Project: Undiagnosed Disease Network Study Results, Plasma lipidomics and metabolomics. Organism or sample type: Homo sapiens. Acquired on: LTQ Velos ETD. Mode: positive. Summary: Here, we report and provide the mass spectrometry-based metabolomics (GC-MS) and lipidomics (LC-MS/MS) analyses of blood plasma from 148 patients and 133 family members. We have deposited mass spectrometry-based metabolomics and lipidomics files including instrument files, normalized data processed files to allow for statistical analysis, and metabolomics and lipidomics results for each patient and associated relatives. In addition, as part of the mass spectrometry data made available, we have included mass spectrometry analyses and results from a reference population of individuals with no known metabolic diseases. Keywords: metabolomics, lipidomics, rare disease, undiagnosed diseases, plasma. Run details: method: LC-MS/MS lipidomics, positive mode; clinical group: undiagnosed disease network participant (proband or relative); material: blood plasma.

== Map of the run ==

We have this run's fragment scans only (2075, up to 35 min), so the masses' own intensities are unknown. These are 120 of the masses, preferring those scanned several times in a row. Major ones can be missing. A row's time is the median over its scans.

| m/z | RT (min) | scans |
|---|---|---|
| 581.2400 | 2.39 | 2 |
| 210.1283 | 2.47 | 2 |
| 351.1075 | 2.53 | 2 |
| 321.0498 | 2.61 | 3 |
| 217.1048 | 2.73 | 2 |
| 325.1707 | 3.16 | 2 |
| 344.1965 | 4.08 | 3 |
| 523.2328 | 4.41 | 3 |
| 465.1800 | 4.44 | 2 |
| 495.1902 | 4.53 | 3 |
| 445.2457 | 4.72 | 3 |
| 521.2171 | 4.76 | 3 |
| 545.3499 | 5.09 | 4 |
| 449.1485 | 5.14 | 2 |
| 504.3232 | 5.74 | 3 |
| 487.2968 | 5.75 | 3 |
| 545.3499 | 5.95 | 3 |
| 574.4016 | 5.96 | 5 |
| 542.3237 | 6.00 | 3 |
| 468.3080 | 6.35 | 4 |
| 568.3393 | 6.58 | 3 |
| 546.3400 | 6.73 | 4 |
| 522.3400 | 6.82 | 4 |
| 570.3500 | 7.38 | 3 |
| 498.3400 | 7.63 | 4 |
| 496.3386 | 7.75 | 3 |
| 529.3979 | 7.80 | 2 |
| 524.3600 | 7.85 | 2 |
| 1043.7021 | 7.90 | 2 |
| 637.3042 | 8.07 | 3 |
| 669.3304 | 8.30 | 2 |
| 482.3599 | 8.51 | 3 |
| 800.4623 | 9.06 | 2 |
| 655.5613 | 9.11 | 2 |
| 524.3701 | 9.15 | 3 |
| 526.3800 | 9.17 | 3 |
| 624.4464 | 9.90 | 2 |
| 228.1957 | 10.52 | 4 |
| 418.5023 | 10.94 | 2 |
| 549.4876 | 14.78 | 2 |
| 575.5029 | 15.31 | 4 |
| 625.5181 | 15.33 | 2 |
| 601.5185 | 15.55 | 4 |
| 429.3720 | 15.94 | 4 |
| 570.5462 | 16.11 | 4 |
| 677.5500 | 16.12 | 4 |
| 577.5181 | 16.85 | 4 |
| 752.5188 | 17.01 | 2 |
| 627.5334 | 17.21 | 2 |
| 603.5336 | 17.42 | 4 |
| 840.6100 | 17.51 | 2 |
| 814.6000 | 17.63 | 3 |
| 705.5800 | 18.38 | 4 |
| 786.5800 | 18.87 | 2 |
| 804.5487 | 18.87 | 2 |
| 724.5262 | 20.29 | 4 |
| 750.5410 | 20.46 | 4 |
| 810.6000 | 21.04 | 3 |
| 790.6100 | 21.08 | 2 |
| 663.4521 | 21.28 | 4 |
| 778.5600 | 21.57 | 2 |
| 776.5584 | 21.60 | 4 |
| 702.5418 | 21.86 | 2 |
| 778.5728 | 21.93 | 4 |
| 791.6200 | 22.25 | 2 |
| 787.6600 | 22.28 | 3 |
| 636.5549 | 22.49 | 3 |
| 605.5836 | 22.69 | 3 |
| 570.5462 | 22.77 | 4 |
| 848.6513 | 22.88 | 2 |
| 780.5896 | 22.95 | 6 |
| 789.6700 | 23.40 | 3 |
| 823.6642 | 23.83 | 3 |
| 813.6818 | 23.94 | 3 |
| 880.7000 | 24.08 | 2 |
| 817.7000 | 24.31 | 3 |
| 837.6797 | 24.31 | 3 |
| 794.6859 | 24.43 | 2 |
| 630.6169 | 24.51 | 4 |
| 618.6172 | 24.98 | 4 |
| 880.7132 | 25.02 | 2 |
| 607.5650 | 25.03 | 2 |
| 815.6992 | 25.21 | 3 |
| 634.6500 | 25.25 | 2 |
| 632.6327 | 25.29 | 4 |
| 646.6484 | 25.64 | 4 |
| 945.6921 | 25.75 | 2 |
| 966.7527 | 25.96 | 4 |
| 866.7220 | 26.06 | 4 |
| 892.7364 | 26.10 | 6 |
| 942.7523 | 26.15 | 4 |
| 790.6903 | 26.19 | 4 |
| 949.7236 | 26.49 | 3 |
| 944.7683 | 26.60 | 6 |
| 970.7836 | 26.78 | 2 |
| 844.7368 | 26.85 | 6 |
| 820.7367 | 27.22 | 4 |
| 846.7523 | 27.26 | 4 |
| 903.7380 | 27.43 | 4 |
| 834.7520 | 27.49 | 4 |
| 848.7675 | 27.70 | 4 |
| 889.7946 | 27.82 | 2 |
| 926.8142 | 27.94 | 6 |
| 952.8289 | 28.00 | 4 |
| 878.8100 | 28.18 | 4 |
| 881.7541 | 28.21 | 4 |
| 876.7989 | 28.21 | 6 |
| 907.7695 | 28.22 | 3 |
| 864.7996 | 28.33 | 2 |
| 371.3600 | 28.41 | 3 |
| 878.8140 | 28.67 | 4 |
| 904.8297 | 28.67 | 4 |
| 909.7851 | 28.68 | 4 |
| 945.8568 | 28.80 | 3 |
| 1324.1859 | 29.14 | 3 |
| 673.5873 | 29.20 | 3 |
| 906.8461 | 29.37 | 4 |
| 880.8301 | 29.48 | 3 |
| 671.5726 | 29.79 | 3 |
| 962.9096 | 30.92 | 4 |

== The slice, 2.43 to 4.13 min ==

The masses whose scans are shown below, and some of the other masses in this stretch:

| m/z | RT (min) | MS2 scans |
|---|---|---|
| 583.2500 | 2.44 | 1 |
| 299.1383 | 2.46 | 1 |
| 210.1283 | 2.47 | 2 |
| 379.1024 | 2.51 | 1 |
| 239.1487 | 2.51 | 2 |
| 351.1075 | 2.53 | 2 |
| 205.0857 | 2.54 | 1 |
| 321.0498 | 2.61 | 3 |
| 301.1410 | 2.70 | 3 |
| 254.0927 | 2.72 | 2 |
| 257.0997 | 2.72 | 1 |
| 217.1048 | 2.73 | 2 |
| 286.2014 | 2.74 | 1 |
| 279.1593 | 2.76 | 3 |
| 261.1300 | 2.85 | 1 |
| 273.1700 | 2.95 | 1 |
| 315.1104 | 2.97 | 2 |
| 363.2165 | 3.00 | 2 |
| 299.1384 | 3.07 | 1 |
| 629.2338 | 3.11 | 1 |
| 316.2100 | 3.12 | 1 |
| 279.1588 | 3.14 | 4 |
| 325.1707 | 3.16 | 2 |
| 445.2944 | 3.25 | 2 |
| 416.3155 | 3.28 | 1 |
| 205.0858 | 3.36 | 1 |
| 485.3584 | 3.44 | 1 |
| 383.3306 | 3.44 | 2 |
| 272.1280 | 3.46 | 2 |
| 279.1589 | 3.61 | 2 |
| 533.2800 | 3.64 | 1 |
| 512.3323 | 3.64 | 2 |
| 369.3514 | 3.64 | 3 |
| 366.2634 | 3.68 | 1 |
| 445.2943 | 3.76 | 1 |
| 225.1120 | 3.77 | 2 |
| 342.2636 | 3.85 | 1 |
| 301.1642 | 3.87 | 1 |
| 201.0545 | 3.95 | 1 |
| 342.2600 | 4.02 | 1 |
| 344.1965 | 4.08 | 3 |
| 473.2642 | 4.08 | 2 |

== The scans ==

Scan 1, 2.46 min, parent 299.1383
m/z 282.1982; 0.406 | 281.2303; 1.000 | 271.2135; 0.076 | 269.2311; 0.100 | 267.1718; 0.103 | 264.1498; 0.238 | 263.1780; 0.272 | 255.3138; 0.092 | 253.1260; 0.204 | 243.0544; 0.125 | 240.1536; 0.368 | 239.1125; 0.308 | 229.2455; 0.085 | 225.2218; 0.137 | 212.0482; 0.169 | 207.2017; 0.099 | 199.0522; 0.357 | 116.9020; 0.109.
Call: Tentative composition C17H19N2O3+. This scan alone may not settle the call. Some main peaks are unassigned, so the spectrum may be mixed.

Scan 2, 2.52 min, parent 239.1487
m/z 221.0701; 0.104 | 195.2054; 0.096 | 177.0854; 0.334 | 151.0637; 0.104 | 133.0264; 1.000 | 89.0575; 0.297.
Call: Ion formula C10H23O6+; adduct and structure open. This scan alone may not settle the call. Some main peaks are unassigned, so the spectrum may be mixed.

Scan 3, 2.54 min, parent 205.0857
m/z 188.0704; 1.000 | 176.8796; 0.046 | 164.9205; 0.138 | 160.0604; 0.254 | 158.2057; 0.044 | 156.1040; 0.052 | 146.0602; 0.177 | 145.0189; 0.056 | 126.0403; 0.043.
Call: Tentative composition C12H13O3+. May be an in-source fragment.

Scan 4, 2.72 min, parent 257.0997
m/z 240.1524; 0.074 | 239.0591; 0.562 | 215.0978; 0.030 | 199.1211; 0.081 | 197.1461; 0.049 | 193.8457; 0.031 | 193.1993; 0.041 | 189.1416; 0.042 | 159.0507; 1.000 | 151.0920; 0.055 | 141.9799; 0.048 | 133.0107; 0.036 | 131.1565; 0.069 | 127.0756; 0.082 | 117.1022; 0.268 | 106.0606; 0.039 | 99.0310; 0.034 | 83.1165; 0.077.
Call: Fragments with one fitting formula: 127.0756 C7H11O2+, 117.1022 C5H13N2O+.

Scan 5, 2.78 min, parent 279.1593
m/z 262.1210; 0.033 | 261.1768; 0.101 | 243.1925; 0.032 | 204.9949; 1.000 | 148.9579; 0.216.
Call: Tentative composition C16H23O4+. This scan alone may not settle the call. Some main peaks are unassigned, so the spectrum may be mixed.

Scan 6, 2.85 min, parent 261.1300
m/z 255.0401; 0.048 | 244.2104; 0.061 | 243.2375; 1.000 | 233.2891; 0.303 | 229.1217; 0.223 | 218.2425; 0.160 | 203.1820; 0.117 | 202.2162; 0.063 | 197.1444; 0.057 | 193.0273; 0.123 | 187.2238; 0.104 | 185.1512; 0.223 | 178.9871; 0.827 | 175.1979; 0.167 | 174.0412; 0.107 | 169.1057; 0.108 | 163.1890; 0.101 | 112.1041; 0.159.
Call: Tentative composition C10H22NaO6+. Another ion of the same compound would help confirm this. Some main peaks are unassigned, so the spectrum may be mixed.

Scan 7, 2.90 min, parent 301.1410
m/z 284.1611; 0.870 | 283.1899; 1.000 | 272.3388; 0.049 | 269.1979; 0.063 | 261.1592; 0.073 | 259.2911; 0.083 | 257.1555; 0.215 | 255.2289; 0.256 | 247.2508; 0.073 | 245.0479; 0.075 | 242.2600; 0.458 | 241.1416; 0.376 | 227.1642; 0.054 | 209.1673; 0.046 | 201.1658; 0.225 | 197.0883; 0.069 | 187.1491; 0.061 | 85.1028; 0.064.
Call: Tentative composition C16H22NaO4+. This scan alone may not settle the call. Some main peaks are unassigned, so the spectrum may be mixed.

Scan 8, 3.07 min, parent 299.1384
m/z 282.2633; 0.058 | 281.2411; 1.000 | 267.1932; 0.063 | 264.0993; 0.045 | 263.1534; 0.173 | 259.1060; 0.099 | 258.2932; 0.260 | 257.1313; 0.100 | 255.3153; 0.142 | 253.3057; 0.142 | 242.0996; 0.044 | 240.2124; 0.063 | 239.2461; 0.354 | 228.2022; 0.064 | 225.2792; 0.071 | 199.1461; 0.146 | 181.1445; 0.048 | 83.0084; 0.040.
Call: Tentative composition C17H19N2O3+. This scan alone may not settle the call. Some main peaks are unassigned, so the spectrum may be mixed.

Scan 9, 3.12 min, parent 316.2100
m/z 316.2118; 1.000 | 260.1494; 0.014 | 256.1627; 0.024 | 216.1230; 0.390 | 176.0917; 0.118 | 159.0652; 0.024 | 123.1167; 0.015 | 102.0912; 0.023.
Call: Tentatively COC(=O)CCC(=O)OCCN1C(C)(C)CC(O)CC1(C)C (C16H29NO5, [M+H]+). Confidence 0.64.
Ranked candidates for C16H29NO5 [M+H]+: COC(=O)CCC(=O)OCCN1C(C)(C)CC(O)CC1(C)C, p=64%; C=C(CC(=O)OC)OOCCN1C(C)(C)CC(O)CC1(C)C, p=6%; COC(=O)CCC(=O)OCCN1C(C)(C)CCC(O)C1(C)C, p=3%; other, p=27%
Assigned peaks: 316.2118 C16H30NO5+ precursor; 216.1230 C10H18NO4+; 176.0917 C7H14NO4+; 159.0652 C7H11O4+; 102.0912 C5H12NO+

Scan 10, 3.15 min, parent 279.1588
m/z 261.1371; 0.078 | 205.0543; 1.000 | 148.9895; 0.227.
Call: Ion formula C16H23O4+; adduct and structure open. This scan alone may not settle the call. Some main peaks are unassigned, so the spectrum may be mixed.

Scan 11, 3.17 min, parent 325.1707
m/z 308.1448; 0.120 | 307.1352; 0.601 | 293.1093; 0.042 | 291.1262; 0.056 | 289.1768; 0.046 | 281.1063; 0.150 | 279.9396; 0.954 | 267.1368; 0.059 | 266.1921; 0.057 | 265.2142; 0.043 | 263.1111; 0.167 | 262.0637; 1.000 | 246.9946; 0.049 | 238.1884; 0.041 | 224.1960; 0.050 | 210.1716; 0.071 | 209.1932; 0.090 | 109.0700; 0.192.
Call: Ion formula C20H22FN2O+; adduct and structure open. This scan alone may not settle the call. Some main peaks are unassigned, so the spectrum may be mixed.

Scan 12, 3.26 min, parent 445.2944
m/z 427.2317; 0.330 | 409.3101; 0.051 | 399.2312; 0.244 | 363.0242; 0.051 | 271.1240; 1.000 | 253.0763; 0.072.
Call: Ion formula C27H41O5+; adduct and structure open. This scan alone may not settle the call. Some main peaks are unassigned, so the spectrum may be mixed.

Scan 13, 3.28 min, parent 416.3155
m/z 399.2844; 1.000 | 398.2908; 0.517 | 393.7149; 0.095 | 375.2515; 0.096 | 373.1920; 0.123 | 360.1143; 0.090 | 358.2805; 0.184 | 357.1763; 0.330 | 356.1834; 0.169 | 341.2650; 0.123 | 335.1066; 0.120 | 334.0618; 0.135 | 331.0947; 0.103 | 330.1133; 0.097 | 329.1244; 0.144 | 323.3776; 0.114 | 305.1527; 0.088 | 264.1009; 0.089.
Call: Tentative composition C26H42NO3+. Some main peaks are unassigned, so the spectrum may be mixed.

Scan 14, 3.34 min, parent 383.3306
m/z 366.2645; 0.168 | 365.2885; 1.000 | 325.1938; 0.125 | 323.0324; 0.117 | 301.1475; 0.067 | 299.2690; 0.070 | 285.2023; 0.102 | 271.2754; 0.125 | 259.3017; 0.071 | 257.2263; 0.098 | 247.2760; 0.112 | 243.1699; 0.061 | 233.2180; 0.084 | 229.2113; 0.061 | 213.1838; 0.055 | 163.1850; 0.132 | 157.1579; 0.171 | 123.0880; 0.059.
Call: Tentative composition C27H43O+. This scan alone may not settle the call. Some main peaks are unassigned, so the spectrum may be mixed.

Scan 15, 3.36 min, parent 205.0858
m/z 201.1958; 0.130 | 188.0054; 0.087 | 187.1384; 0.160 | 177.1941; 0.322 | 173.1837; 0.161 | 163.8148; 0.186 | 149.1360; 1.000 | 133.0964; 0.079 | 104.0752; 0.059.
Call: Tentative composition C12H13O3+. This scan alone may not settle the call. Some main peaks are unassigned, so the spectrum may be mixed.

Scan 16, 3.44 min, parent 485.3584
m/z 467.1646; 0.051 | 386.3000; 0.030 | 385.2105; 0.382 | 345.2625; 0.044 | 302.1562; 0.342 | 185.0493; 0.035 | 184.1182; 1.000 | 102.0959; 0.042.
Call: Tentative composition C26H49N2O6+. This scan alone may not settle the call. Some main peaks are unassigned, so the spectrum may be mixed.

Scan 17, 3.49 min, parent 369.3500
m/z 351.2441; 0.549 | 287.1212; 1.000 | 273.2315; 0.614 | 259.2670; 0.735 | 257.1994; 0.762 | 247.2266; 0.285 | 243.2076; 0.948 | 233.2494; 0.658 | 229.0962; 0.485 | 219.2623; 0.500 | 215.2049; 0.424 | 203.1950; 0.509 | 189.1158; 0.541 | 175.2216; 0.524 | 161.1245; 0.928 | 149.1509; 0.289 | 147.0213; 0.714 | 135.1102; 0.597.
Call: Tentative composition C27H45+. This scan alone may not settle the call. Some main peaks are unassigned, so the spectrum may be mixed.

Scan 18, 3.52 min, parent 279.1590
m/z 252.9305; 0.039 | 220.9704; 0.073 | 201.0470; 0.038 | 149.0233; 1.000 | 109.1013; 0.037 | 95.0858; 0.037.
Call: Ion C16H23O4+, likely [M+H]+ of C16H22O4; structure open. Confidence 0.89. Class: Benzene and substituted derivatives.
Assigned peaks: 149.0233 C8H5O3+

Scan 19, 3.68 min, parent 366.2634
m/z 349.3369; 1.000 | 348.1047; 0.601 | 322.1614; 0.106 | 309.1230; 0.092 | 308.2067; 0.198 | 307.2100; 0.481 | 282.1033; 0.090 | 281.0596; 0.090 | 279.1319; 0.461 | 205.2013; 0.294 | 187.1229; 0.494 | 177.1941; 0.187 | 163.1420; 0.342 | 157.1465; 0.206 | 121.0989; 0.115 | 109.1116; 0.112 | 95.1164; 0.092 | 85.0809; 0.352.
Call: Tentative composition C21H36NO4+. This scan alone may not settle the call. Some main peaks are unassigned, so the spectrum may be mixed.

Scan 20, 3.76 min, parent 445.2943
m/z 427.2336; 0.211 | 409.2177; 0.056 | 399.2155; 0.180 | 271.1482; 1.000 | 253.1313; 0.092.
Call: Ion formula C27H41O5+; adduct and structure open. This scan alone may not settle the call. Some main peaks are unassigned, so the spectrum may be mixed.

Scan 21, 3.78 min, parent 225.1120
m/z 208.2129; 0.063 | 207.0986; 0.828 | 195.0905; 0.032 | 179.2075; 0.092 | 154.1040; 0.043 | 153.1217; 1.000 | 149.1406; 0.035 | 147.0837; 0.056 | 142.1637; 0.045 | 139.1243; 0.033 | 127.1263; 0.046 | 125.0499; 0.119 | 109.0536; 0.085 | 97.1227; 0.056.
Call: Ion formula C12H17O4+; adduct and structure open. This scan alone may not settle the call. Some main peaks are unassigned, so the spectrum may be mixed.

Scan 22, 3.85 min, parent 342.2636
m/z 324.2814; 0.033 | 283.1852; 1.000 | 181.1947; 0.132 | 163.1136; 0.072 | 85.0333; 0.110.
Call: Ion formula C19H36NO4+; adduct and structure open. This scan alone may not settle the call. Some main peaks are unassigned, so the spectrum may be mixed.

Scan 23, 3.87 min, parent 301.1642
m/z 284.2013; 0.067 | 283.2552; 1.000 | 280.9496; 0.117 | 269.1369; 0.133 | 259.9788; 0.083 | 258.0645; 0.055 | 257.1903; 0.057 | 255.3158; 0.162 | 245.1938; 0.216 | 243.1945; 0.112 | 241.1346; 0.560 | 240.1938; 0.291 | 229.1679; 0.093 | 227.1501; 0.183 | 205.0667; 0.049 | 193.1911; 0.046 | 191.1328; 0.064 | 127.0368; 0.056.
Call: Tentative composition C15H25O6+. Another ion of the same compound would help confirm this. Some main peaks are unassigned, so the spectrum may be mixed.

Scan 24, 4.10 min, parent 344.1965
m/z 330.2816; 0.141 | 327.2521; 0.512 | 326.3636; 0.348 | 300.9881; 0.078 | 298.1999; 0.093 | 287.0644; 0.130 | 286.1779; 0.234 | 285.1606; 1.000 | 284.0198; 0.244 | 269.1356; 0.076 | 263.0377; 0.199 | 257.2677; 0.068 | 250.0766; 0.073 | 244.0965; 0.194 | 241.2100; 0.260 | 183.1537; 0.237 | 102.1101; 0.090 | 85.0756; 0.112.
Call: Tentative composition C19H26N3O3+. Some main peaks are unassigned, so the spectrum may be mixed.

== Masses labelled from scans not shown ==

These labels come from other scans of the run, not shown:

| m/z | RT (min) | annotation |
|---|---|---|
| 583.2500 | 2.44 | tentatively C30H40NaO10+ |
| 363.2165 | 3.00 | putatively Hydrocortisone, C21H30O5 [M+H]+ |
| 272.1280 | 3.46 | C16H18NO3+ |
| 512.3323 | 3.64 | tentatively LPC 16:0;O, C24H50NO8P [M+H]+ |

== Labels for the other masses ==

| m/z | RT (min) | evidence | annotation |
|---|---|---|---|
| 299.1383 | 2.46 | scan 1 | tentatively C17H19N2O3+ (the spectrum may be mixed) |
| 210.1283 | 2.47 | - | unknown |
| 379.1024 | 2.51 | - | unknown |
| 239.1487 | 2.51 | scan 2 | probably C10H23O6+ (the spectrum may be mixed) |
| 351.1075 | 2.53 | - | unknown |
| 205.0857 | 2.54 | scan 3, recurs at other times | tentatively C12H13O3+ (perhaps background, or a peak's tail) |
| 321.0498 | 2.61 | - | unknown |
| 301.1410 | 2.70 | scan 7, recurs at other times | tentatively C16H22NaO4+ (the spectrum may be mixed) (perhaps background, or a peak's tail) |
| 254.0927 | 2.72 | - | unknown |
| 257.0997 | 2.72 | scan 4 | unknown |
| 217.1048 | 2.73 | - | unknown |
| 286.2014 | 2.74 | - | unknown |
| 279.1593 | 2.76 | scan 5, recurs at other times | tentatively C16H23O4+ (the spectrum may be mixed) (perhaps background, or a peak's tail) |
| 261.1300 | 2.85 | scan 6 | tentatively C10H22NaO6+ (the spectrum may be mixed) |
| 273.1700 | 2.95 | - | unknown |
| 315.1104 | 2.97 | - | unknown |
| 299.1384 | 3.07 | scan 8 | tentatively C17H19N2O3+ (the spectrum may be mixed) |
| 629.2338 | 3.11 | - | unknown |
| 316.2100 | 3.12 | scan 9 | tentatively COC(=O)CCC(=O)OCCN1C(C)(C)CC(O)CC1(C)C, C16H29NO5 [M+H]+, usually a lab contaminant |
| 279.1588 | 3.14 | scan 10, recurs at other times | probably C16H23O4+ (the spectrum may be mixed) (perhaps background, or a peak's tail) |
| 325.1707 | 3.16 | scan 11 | probably C20H22FN2O+ (the spectrum may be mixed) |
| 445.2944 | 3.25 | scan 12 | probably C27H41O5+ (the spectrum may be mixed) |
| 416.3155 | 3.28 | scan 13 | tentatively C26H42NO3+ (the spectrum may be mixed) |
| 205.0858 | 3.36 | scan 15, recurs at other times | tentatively C12H13O3+ (the spectrum may be mixed) (perhaps background, or a peak's tail) |
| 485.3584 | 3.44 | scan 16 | tentatively C26H49N2O6+ (the spectrum may be mixed) |
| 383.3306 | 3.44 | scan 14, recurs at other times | tentatively C27H43O+ (the spectrum may be mixed) (perhaps background, or a peak's tail) |
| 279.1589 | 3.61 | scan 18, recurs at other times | probably C16H22O4 [M+H]+ (perhaps background, or a peak's tail) |
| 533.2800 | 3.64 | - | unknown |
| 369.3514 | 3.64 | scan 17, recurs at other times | tentatively C27H45+ (the spectrum may be mixed) (perhaps background, or a peak's tail) |
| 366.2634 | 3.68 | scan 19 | tentatively C21H36NO4+ (the spectrum may be mixed) |
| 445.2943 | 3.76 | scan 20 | probably C27H41O5+ (the spectrum may be mixed) |
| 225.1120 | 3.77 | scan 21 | probably C12H17O4+ (the spectrum may be mixed) |
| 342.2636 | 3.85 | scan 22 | probably C19H36NO4+ (the spectrum may be mixed) |
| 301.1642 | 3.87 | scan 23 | tentatively C15H25O6+ (the spectrum may be mixed) |
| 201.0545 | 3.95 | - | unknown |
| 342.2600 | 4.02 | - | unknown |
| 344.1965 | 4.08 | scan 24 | tentatively C19H26N3O3+ (the spectrum may be mixed) |
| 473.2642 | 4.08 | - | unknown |